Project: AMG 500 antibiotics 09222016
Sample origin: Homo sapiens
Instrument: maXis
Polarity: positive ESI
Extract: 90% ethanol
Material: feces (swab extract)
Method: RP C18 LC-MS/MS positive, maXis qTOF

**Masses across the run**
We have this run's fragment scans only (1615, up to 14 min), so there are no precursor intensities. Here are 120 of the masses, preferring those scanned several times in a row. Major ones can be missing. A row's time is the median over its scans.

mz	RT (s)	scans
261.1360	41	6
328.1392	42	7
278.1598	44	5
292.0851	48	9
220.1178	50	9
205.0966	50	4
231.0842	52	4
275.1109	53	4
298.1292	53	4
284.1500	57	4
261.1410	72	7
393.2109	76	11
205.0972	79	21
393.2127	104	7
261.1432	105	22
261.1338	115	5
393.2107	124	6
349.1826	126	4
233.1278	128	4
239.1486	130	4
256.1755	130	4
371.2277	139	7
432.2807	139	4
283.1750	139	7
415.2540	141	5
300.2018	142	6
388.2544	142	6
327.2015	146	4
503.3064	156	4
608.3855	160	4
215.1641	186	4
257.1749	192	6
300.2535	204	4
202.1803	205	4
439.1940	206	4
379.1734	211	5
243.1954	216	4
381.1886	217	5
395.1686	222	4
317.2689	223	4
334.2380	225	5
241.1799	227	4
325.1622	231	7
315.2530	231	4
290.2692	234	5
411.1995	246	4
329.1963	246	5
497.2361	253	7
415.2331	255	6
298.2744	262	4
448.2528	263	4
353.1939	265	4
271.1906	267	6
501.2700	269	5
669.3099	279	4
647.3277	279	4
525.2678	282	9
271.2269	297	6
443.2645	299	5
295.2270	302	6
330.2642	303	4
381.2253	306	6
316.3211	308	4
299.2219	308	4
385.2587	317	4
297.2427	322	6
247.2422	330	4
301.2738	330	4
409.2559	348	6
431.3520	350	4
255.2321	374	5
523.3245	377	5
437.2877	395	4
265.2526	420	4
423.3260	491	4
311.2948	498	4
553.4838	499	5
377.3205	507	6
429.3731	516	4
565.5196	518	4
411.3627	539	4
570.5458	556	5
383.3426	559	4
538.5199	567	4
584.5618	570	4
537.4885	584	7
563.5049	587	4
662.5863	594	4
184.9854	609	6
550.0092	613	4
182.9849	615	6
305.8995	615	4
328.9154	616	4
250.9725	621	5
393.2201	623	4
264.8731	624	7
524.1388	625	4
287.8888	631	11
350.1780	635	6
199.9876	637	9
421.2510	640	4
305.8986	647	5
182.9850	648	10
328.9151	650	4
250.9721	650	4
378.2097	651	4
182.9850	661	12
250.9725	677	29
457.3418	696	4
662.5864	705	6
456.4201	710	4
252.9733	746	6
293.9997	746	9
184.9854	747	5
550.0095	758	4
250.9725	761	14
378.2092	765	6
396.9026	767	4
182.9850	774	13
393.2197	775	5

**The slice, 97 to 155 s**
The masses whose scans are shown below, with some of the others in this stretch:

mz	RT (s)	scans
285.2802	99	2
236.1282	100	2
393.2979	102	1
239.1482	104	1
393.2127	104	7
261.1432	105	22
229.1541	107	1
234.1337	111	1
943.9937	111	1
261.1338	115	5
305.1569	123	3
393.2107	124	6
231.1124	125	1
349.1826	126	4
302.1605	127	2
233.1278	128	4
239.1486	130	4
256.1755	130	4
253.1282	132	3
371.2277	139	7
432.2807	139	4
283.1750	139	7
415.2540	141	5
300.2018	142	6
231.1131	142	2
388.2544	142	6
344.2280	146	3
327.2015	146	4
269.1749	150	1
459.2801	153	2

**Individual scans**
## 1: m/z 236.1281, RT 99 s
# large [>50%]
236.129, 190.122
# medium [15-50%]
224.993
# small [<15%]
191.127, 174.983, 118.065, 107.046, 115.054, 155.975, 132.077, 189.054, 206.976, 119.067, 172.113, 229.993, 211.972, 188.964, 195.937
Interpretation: C13H18NO3+; most likely C13H17NO3 as [M+H]+. No structure assigned.
Assigned peaks:
- 236.129 C13H18NO3+ precursor
- 190.122 C12H16NO+
- 118.065 C8H8N+
- 115.054 C9H7+

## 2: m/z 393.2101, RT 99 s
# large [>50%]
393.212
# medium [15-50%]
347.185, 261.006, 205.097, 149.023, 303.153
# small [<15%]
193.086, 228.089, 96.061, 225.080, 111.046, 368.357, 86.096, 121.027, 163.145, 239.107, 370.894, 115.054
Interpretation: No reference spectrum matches. No confident formula. Low-mass fragments fit 86.096 C5H12N+. Possible markers: 86.096 (leucine or isoleucine immonium).

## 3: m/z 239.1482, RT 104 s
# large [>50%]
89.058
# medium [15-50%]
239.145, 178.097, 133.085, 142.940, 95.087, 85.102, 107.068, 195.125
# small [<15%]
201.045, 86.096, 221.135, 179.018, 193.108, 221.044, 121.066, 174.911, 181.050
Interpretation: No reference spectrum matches. No confident formula. Low-mass fragments fit 133.085 C6H13O3+, 86.096 C5H12N+. Possible markers: 133.085 (polyethylene glycol unit).

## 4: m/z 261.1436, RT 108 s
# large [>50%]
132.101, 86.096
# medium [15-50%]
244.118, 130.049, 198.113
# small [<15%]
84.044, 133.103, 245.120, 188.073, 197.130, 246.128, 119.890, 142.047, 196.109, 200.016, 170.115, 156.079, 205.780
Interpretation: Putatively gamma-Glutamylleucine (C11H20N2O5, [M+H]+): CC(C)CC(N=C(O)CCC(N)C(=O)O)C(=O)O Stereochemistry is not determined.
Assigned peaks:
- 244.118 C11H18NO5+
- 132.101 C6H14NO2+
- 130.049 C5H8NO3+
- 86.096 C5H12N+
- 84.044 C4H6NO+

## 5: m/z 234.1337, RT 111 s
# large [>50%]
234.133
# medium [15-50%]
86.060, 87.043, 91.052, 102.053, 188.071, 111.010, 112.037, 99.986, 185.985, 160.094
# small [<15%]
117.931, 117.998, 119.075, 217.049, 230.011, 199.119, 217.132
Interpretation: Tentatively Hopantenic acid, CC(C)(CO)C(O)C(=O)NCCCC(=O)O or a related isomer (C10H19NO5, [M+H]+).

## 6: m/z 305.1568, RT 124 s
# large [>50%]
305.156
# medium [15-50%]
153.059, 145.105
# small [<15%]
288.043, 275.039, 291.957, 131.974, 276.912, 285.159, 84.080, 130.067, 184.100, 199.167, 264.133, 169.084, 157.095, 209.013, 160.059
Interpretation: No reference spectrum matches. No confident formula. Low-mass fragments fit 84.080 C5H10N+. Possible markers: 84.080 (lysine or pipecolate immonium).

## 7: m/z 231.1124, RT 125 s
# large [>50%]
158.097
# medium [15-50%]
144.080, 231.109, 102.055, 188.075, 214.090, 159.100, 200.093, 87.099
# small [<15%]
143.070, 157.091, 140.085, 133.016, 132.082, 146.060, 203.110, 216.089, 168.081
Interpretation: The ion is C13H15N2O2+. A better scan would help confirm this.

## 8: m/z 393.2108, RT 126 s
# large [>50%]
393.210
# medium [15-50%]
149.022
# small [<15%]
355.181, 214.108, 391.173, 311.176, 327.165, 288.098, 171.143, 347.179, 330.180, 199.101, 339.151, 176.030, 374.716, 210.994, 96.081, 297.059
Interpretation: Best ion formula, uncertain: C16H34NaO9+. This ion alone may not settle the call.

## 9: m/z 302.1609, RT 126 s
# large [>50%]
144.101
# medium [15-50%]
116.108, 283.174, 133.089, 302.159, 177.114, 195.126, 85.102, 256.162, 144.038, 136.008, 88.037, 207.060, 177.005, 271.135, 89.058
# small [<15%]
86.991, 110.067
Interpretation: Best ion formula, uncertain: C14H24NO6+. A better scan would help confirm this.

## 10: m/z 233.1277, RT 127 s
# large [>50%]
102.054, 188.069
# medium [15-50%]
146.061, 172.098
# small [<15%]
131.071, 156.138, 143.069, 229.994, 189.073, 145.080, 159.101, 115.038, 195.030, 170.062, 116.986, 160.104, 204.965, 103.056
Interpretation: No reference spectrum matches. No confident formula. Precursor loses C2H7N to 188.069. Low-mass fragments fit 156.138 C9H18NO+.

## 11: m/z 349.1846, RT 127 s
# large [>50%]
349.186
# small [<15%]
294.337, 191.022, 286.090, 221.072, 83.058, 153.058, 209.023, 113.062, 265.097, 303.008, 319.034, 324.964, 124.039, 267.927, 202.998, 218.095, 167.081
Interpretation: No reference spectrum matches. No confident formula. Low-mass fragments fit 167.081 C8H11N2O2+, 124.039 C6H6NO2+.

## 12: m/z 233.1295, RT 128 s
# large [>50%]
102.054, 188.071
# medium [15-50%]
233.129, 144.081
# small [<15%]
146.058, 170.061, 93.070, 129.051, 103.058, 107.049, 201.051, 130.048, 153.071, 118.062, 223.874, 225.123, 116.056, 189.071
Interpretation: Best ion formula, uncertain: C13H17N2O2+. The call may need more than this one scan.
Assigned peaks:
- 233.129 C13H17N2O2+ precursor
- 144.081 C10H10N+
- 107.049 C7H7O+
- 102.054 C4H8NO2+
- 93.070 C7H9+
Candidates for C13H16N2O2 [M+H]+, with the chance of each:
- 29% 2-(dimethylamino)-3-(1H-indol-3-yl)propanoic acid, CN(C)C(Cc1c[nH]c2ccccc12)C(=O)O
- 71% something else

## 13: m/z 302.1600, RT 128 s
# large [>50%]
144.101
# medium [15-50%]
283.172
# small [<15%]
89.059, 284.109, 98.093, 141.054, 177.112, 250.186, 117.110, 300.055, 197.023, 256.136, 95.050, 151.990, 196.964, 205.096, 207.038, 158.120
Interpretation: The ion is C14H24NO6+.
Assigned peaks:
- 177.112 C8H17O4+
- 144.101 C7H14NO2+
- 141.054 C7H9O3+
- 89.059 C4H9O2+

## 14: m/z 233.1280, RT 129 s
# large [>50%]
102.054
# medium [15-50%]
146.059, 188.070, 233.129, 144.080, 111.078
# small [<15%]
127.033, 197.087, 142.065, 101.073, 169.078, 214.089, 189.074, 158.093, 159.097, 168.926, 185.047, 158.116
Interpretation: Best ion formula, uncertain: C13H17N2O2+. The call may need more than this one scan.
Assigned peaks:
- 233.129 C13H17N2O2+ precursor
- 188.070 C11H10NO2+
- 146.059 C9H8NO+
- 144.080 C10H10N+
- 142.065 C10H8N+
- 102.054 C4H8NO2+
Candidates for C13H16N2O2 [M+H]+, with the chance of each:
- 41% 2-(dimethylamino)-3-(1H-indol-3-yl)propanoic acid, CN(C)C(Cc1c[nH]c2ccccc12)C(=O)O
- 59% something else

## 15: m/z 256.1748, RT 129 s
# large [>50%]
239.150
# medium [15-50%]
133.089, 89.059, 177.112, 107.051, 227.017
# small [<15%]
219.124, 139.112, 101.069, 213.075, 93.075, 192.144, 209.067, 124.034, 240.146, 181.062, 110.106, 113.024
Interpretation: Best ion formula, uncertain: C10H26NO6+. A better scan would help confirm this.

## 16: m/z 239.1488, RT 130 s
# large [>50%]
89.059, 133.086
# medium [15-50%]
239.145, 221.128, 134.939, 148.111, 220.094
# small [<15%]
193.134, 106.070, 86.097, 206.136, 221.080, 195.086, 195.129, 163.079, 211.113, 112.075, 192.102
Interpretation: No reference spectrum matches. No confident formula. Low-mass fragments fit 112.075 C6H10NO+.

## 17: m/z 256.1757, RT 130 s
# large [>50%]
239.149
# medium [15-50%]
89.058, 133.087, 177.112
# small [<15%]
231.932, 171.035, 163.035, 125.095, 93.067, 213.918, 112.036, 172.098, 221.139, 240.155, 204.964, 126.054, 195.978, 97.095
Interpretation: Best ion formula, uncertain: C10H26NO6+.
Assigned peaks:
- 239.149 C10H23O6+
- 177.112 C8H17O4+
- 126.054 C6H8NO2+
- 125.095 C8H13O+

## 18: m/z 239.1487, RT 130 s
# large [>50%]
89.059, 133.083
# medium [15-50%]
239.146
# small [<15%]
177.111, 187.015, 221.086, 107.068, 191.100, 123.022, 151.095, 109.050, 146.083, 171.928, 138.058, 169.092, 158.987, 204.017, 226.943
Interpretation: C10H23O6+; most likely C10H22O6 as [M+H]+. No structure assigned.

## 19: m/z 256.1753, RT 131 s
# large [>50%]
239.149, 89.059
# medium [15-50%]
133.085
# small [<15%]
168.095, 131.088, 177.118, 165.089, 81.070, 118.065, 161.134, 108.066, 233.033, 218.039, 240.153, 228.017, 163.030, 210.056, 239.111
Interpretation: Comes out with scan 18, and together they fit one molecule, C10H22O6, as [M+H]+ there and [M+NH4]+ here. Tentatively pentaethylene glycol, OCCOCCOCCOCCOCCO (C10H22O6, [M+NH4]+). This ion alone may not settle the call.
Assigned peaks:
- 239.149 C10H23O6+
- 133.085 C6H13O3+
- 89.059 C4H9O2+
- 81.070 C6H9+

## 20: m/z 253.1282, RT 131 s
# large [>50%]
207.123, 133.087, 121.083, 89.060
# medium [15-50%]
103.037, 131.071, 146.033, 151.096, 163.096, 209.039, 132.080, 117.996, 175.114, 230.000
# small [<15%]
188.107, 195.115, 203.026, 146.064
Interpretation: Best ion formula, uncertain: C10H21O7+.

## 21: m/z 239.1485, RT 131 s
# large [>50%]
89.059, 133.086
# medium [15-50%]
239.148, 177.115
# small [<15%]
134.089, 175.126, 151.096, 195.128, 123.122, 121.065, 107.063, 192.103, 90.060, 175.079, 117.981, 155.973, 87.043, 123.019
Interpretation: Appears at about the same time as scan 19, and together they fit one molecule, C10H22O6, as [M+NH4]+ there and [M+H]+ here. That would make the ion C10H23O6+.
Assigned peaks:
- 239.148 C10H23O6+ precursor
- 151.096 C6H15O4+
- 133.086 C6H13O3+
- 89.059 C4H9O2+
Candidates for C10H22O6 [M+H]+, with the chance of each:
- 44% pentaethylene glycol, OCCOCCOCCOCCOCCO
- 56% something else

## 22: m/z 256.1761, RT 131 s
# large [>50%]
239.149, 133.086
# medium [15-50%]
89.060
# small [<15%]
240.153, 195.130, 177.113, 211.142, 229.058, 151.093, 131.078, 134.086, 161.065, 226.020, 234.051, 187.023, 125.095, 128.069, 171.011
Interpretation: Elutes with scan 18, and together they fit one molecule, C10H22O6, as [M+H]+ there and [M+NH4]+ here. Tentatively pentaethylene glycol, OCCOCCOCCOCCOCCO (C10H22O6, [M+NH4]+). This ion alone may not settle the call.
Assigned peaks:
- 239.149 C10H23O6+
- 133.086 C6H13O3+

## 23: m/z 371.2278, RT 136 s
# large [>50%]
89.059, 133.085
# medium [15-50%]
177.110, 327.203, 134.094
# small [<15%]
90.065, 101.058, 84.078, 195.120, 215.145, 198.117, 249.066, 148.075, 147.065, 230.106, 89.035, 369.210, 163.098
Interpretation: Best ion formula, uncertain: C16H35O9+.
Assigned peaks:
- 147.065 C6H11O4+
- 133.085 C6H13O3+
- 89.059 C4H9O2+

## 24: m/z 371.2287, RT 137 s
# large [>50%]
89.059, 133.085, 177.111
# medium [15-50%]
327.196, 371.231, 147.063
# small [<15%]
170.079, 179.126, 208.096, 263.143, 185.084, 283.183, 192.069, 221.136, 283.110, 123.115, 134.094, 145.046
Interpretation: Best ion formula, uncertain: C16H35O9+. A better scan would help confirm this.
Assigned peaks:
- 177.111 C8H17O4+
- 133.085 C6H13O3+
- 89.059 C4H9O2+

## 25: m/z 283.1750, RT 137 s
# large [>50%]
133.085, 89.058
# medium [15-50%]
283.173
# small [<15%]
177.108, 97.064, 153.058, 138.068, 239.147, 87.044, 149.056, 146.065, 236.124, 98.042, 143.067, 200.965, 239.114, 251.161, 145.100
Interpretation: Tentatively Hexaethylene glycol, OCCOCCOCCOCCOCCOCCO (C12H26O7, [M+H]+).
Assigned peaks:
- 283.173 C12H27O7+ precursor
- 239.147 C10H23O6+
- 133.085 C6H13O3+
- 97.064 C6H9O+
- 89.058 C4H9O2+
- 87.044 C4H7O2+
Candidates for C12H26O7 [M+H]+, with the chance of each:
- 56% Hexaethylene glycol, OCCOCCOCCOCCOCCOCCO
- 44% something else

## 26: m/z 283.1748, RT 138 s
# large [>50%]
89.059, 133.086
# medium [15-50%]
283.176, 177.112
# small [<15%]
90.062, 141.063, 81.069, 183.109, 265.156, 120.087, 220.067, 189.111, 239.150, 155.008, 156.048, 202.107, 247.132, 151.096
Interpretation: Tentatively Hexaethylene glycol, OCCOCCOCCOCCOCCOCCO (C12H26O7, [M+H]+).
Assigned peaks:
- 283.176 C12H27O7+ precursor
- 189.111 C9H17O4+
- 177.112 C8H17O4+
- 151.096 C6H15O4+
- 133.086 C6H13O3+
- 89.059 C4H9O2+
- 81.069 C6H9+
Candidates for C12H26O7 [M+H]+, with the chance of each:
- 56% Hexaethylene glycol, OCCOCCOCCOCCOCCOCCO
- 44% something else

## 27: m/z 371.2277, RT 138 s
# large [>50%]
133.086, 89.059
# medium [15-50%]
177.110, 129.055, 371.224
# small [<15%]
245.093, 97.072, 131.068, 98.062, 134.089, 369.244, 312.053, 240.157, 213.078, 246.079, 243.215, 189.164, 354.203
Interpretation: Best ion formula, uncertain: C16H35O9+.
Assigned peaks:
- 371.224 C16H35O9+ precursor
- 133.086 C6H13O3+
- 89.059 C4H9O2+

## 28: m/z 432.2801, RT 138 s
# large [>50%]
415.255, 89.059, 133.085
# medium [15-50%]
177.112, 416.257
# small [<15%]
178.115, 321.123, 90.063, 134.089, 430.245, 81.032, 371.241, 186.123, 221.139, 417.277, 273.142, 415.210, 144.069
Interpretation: The ion is C18H42NO10+. This ion alone may not settle the call.
Assigned peaks:
- 177.112 C8H17O4+
- 133.085 C6H13O3+
- 89.059 C4H9O2+

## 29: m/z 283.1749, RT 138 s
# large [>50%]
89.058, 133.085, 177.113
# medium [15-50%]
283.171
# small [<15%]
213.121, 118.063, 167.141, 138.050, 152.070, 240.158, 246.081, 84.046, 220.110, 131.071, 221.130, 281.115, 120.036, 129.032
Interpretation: Tentatively Hexaethylene glycol, OCCOCCOCCOCCOCCOCCO (C12H26O7, [M+H]+). Likely class: Organooxygen compounds.
Assigned peaks:
- 177.113 C8H17O4+
- 133.085 C6H13O3+
- 89.058 C4H9O2+
Candidates for C12H26O7 [M+H]+, with the chance of each:
- 56% Hexaethylene glycol, OCCOCCOCCOCCOCCOCCO
- 44% something else

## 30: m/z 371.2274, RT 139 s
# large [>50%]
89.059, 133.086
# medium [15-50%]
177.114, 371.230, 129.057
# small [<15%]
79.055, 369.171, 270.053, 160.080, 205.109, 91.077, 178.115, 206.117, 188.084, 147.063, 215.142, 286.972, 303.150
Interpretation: Best ion formula, uncertain: C16H35O9+.
Assigned peaks:
- 371.230 C16H35O9+ precursor
- 133.086 C6H13O3+
- 89.059 C4H9O2+

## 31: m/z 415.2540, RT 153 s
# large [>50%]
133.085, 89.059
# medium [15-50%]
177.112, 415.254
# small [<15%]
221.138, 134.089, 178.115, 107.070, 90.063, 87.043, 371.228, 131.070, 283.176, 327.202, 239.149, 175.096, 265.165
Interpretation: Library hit: Nonaethylene glycol; C18H38O10; [M+H]+; OCCOCCOCCOCCOCCOCCOCCOCCOCCO.
Assigned peaks:
- 415.254 C18H39O10+ precursor
- 239.149 C10H23O6+ (*OCCOCCOCCOCCOCCO)
- 221.138 C10H21O5+ (*CCOCCOCCOCCOCCO)
- 177.112 C8H17O4+ (*CCOCCOCCOCCO)
- 175.096 C8H15O4+
- 133.085 C6H13O3+ (*CCOCCOCCO)
- 131.070 C6H11O3+
- 107.070 C4H11O3+ (*OCCOCCO)
- 89.059 C4H9O2+ (*CCOCCO)
- 87.043 C4H7O2+

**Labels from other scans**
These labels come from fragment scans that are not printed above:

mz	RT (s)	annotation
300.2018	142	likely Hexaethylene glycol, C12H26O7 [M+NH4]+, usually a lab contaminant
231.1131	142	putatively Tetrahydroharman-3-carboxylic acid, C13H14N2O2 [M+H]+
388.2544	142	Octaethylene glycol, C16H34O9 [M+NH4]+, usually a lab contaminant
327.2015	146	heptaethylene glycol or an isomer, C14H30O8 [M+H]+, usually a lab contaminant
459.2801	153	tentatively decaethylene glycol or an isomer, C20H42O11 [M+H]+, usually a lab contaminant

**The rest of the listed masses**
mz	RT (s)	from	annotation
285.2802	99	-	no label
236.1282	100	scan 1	probably C13H17NO3 [M+H]+
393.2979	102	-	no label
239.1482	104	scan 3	no label
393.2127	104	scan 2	no label
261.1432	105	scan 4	putatively gamma-Glutamylleucine or an isomer, C11H20N2O5 [M+H]+
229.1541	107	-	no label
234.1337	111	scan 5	tentatively Hopantenic acid or an isomer, C10H19NO5 [M+H]+
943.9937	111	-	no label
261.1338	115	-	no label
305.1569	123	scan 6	no label
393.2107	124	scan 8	tentatively C16H34NaO9+
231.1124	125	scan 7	probably C13H15N2O2+
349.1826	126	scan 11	no label
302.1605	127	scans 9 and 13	tentatively C14H24NO6+
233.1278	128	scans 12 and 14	tentatively C13H17N2O2+
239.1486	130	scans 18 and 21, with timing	probably [M+H]+ of the molecule that gives 256.1755 (tentatively pentaethylene glycol), usually a lab contaminant
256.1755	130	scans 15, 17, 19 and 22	tentatively pentaethylene glycol, C10H22O6 [M+NH4]+, usually a lab contaminant
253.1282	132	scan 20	tentatively C10H21O7+
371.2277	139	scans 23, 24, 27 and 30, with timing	probably [M+H]+ of the molecule that gives 388.2544 (Octaethylene glycol), usually a lab contaminant
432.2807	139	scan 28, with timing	probably [M+NH4]+ of the molecule that gives 415.2540 (putatively Nonaethylene glycol), usually a lab contaminant
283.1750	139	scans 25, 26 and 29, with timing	probably [M+H]+ of the molecule that gives 300.2018 (likely Hexaethylene glycol), usually a lab contaminant
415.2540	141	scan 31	putatively Nonaethylene glycol, C18H38O10 [M+H]+, usually a lab contaminant
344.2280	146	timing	probably [M+NH4]+ of the molecule that gives 327.2015 (heptaethylene glycol or an isomer), usually a lab contaminant
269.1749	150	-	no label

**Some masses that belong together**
- At 130 s, 2 masses probably come from one molecule, tentatively pentaethylene glycol (C10H22O6), usually a lab contaminant: 256.1755 [M+NH4]+ and 239.1486 [M+H]+.
- At 141 s, 2 masses probably come from one molecule, putatively Nonaethylene glycol (C18H38O10), usually a lab contaminant: 415.2540 [M+H]+ and 432.2807 [M+NH4]+.
- At 142 s, 2 masses probably come from one molecule, likely Hexaethylene glycol (C12H26O7), usually a lab contaminant: 300.2018 [M+NH4]+ and 283.1750 [M+H]+.
- At 142 s, 2 masses probably come from one molecule, Octaethylene glycol (C16H34O9), usually a lab contaminant: 388.2544 [M+NH4]+ and 371.2277 [M+H]+.
- At 146 s, 2 masses probably come from one molecule, heptaethylene glycol or an isomer (C14H30O8), usually a lab contaminant: 327.2015 [M+H]+ and 344.2280 [M+NH4]+.